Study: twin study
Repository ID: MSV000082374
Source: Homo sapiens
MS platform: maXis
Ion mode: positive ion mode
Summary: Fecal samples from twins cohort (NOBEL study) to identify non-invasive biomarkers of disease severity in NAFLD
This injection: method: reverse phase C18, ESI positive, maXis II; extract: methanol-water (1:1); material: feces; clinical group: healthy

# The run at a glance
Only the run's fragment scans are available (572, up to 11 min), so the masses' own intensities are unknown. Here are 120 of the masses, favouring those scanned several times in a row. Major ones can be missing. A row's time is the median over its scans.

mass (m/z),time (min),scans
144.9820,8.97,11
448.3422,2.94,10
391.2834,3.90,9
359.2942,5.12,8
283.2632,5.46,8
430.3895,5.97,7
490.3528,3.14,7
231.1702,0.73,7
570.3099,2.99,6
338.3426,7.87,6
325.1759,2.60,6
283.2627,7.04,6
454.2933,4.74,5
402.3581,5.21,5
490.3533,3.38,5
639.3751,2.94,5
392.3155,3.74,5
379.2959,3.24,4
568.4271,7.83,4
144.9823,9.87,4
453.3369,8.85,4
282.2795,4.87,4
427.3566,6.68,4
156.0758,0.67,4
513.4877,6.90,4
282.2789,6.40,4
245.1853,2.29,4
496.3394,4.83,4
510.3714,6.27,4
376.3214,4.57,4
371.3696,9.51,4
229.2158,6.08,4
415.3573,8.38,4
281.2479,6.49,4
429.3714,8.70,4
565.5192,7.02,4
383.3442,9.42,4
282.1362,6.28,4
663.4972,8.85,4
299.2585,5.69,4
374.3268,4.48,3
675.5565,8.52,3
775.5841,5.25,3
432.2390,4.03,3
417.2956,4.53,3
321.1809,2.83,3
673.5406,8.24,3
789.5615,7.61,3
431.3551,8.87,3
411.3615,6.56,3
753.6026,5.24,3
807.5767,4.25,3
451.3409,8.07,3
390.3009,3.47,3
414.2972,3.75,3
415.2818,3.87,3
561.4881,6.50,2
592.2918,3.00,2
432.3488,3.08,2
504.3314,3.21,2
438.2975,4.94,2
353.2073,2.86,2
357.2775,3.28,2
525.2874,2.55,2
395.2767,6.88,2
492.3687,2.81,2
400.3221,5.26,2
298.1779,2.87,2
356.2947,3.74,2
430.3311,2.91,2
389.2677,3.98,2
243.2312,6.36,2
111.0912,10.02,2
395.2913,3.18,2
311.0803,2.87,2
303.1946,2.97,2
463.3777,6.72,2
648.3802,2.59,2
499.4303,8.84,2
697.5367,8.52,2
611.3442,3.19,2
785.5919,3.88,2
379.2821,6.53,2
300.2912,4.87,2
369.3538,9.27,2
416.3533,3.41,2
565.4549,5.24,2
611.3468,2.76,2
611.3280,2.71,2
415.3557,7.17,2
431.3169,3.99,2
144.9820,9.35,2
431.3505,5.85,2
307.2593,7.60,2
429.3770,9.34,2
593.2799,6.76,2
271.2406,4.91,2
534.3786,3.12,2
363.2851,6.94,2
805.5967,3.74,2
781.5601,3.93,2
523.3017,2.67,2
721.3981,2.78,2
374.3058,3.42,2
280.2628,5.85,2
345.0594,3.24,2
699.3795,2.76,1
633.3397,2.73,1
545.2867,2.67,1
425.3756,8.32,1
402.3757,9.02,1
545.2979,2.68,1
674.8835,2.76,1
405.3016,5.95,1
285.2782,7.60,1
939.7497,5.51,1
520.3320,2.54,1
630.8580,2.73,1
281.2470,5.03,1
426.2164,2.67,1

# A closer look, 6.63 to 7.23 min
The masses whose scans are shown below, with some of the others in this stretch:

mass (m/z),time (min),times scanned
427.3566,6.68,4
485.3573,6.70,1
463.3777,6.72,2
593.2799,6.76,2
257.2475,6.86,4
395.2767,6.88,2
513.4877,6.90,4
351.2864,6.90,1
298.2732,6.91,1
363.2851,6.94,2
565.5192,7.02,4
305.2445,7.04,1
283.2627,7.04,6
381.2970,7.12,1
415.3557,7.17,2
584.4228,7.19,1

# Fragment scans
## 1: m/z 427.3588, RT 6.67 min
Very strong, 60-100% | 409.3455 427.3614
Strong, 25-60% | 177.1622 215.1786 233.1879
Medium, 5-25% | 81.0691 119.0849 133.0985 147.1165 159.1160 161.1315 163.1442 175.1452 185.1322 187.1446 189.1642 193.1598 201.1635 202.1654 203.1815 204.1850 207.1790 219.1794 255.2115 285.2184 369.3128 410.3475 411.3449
Losses from the precursor: H2O to 409.3455. Tentative formulas, best first: C29H47O2+ 0.81. If C29H47O2+: assigned ions: 409.3455 C29H45O+, 369.3128 C26H41O+, 285.2184 C20H29O+, 233.1879 C16H25O+, 215.1786 C16H23+, 201.1635 C15H21+, 185.1322 C14H17+, 177.1622 C13H21+, 161.1315 C12H17+, 159.1160 C12H15+, 147.1165 C11H15+, 119.0849 C9H11+, 81.0691 C6H9+. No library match.

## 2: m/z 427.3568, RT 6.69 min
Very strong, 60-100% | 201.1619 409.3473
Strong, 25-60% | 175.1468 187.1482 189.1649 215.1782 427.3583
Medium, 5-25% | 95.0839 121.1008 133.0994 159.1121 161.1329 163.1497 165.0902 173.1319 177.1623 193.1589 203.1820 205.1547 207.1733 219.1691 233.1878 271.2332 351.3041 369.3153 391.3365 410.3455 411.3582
Small ions: 173.1319 C13H17+, 121.1008 C9H13+. No confident formula. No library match.

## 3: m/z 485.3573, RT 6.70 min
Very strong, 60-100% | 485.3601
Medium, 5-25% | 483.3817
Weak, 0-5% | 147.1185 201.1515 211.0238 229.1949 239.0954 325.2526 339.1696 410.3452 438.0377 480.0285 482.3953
Tentative composition C29H50NaO4+. A better scan would help confirm this.

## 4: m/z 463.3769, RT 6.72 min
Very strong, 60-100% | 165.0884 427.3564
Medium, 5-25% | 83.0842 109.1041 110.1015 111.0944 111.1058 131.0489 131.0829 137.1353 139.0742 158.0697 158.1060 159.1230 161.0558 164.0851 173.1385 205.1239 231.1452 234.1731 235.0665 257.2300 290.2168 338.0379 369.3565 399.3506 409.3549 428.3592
Tentative composition C29H51O4+. Some main peaks are unassigned, so the spectrum may be mixed.

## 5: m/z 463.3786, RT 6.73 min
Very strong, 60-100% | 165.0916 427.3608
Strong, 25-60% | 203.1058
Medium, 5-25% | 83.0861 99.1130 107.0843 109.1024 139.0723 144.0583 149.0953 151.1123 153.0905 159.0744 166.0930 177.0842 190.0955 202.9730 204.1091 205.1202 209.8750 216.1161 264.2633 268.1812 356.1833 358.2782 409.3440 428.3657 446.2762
The ion is C29H51O4+. A better scan would help confirm this.

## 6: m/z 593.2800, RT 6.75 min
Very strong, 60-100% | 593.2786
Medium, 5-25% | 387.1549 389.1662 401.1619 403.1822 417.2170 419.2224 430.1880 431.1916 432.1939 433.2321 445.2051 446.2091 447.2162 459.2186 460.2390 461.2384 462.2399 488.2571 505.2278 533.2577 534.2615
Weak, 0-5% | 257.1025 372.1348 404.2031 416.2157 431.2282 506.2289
Losses from the precursor: C2H4O2 to 533.2577, C5H8O4 to 461.2384. No confident formula. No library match.

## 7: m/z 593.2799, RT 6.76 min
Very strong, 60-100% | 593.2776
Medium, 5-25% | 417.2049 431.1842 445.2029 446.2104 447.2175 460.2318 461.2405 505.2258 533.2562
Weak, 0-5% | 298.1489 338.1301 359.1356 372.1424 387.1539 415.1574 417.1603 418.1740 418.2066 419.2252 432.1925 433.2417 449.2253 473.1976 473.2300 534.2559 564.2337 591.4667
Losses from the precursor: C2H4O2 to 533.2562, C6H10O4 to 447.2175. No confident formula. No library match.

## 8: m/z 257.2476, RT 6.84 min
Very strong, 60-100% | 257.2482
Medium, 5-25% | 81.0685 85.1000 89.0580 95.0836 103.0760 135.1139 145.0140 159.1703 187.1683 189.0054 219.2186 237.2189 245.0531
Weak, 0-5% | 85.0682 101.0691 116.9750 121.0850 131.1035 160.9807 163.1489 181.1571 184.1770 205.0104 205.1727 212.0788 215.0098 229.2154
Losses from the precursor: C2H4 to 229.2154. Small ions: 85.1000 C6H13+. No confident formula. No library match.

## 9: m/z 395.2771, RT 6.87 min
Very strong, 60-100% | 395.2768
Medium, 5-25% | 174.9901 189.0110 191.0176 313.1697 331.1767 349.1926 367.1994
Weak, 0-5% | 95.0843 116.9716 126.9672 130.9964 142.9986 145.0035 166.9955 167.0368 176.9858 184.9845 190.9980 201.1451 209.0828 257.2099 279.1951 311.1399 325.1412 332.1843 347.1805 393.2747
Small ions: 95.0843 C7H11+. No confident formula. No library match.

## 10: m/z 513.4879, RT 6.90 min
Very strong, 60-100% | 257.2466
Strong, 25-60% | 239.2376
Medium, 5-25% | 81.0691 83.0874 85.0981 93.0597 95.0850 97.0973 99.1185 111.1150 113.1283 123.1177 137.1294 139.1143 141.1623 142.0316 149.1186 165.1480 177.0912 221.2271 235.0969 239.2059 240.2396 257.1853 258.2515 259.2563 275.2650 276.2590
Tentative composition C32H65O4+. A better scan would help confirm this.

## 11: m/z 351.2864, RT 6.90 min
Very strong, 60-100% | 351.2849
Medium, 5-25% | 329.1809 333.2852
The ion is C20H40NaO3+. Another ion of the same compound would help confirm this.

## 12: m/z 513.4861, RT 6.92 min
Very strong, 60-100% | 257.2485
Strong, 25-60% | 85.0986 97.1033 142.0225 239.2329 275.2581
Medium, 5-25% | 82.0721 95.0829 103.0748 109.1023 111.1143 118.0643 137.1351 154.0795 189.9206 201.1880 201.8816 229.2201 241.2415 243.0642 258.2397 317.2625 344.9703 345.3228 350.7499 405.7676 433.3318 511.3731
Tentative composition C32H65O4+. Some main peaks are unassigned, so the spectrum may be mixed.

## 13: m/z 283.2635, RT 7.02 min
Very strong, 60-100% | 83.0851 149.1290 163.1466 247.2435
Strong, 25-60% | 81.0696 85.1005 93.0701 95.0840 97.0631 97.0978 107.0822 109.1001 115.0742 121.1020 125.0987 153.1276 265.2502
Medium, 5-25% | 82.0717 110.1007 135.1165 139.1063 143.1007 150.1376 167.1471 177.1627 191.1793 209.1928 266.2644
The ion is C18H35O2+. Possibly formed in the source.

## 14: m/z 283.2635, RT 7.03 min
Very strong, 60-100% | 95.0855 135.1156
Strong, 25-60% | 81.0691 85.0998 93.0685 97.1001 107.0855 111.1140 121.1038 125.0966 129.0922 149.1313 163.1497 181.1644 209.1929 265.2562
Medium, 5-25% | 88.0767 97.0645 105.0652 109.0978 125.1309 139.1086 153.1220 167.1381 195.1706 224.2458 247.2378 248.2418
The ion is C18H35O2+. Possibly formed in the source.

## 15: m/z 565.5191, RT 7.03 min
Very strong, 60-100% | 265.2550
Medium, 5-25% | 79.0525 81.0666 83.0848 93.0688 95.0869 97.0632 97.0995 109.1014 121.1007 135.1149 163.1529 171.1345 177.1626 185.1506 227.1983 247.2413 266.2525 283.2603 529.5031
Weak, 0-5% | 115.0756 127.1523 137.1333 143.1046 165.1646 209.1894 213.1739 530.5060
The ion is C36H69O4+. A better scan would help confirm this.

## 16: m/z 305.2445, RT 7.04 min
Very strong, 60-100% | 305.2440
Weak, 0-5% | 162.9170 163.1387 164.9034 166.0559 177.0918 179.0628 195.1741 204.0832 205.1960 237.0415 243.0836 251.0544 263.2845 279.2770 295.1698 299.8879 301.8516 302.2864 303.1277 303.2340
Tentative composition C18H34NaO2+. A better scan would help confirm this.

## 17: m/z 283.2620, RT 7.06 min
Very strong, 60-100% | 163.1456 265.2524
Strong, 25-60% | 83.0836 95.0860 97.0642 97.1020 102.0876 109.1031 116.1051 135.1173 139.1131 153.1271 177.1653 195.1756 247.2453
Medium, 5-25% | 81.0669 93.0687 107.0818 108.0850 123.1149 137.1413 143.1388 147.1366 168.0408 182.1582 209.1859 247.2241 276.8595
The ion is C18H35O2+. Possibly formed in the source. Some main peaks are unassigned, so the spectrum may be mixed.

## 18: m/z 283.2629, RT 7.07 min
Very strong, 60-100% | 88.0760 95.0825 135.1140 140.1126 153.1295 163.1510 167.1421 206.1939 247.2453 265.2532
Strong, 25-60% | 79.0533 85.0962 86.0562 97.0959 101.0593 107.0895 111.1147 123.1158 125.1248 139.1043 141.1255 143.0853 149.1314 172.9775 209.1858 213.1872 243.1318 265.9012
The ion is C18H35O2+. Possibly formed in the source. Some main peaks are unassigned, so the spectrum may be mixed.

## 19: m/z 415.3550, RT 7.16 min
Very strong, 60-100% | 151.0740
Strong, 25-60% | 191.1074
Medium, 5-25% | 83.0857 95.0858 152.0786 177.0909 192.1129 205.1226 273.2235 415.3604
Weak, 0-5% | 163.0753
Tentative composition C28H47O2+. A better scan would help confirm this.
Ranked candidates for C28H46O2 [M+H]+:
- dehydro-gamma-tocopherol, Cc1c(O)cc2c(c1C)OC(C)(CCCC(C)CCCC(C)CCCC(C)C)C=C2 0.10
- CC(=CCCC1(C)CCc2cc(O)c(C)c(C)c2O1)CCCC(C)CCCC(C)C 0.06
- CC(C)=CCCC(C)CCCC(C)CCCC1(C)CCc2cc(O)c(C)c(C)c2O1 0.06
- CC(=CCCC(C)CCCC1(C)CCc2c(C)c(O)cc(C)c2O1)CCCC(C)C 0.04
- CC(=CCCC(C)CCCC1(C)CCc2cc(O)c(C)c(C)c2O1)CCCC(C)C 0.04
- other 0.70
Peak assignments:
- 177.0909: C11H13O2+
- 163.0753: C10H11O2+
- 151.0740: C9H11O2+
- 95.0858: C7H11+
- 83.0857: C6H11+

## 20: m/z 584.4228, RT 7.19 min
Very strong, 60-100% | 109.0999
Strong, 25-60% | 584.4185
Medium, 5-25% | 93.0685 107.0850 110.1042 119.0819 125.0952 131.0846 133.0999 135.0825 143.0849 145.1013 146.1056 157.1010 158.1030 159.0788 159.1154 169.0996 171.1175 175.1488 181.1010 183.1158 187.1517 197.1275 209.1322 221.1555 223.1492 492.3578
Small ions: 169.0996 C13H13+, 159.1154 C12H15+, 157.1010 C12H13+, 145.1013 C11H13+, 143.0849 C11H11+, 133.0999 C10H13+, 131.0846 C10H11+, 109.0999 C8H13+, 107.0850 C8H11+, 93.0685 C7H9+. No confident formula. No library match.

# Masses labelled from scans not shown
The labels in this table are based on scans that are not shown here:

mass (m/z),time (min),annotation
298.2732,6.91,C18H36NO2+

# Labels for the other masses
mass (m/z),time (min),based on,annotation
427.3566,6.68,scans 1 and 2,unknown
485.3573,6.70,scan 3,tentatively C29H50NaO4+
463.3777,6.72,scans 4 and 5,tentatively C29H51O4+ (the spectrum may be mixed)
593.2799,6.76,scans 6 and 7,unknown
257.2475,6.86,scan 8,unknown
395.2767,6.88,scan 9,unknown
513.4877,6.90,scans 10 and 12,tentatively C32H65O4+
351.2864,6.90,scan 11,probably C20H40NaO3+
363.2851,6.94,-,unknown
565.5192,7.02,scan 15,probably C36H69O4+
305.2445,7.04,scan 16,tentatively C18H34NaO2+
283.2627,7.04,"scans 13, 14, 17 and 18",probably C18H35O2+
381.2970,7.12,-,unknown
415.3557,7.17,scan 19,tentatively C28H47O2+
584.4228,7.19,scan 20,unknown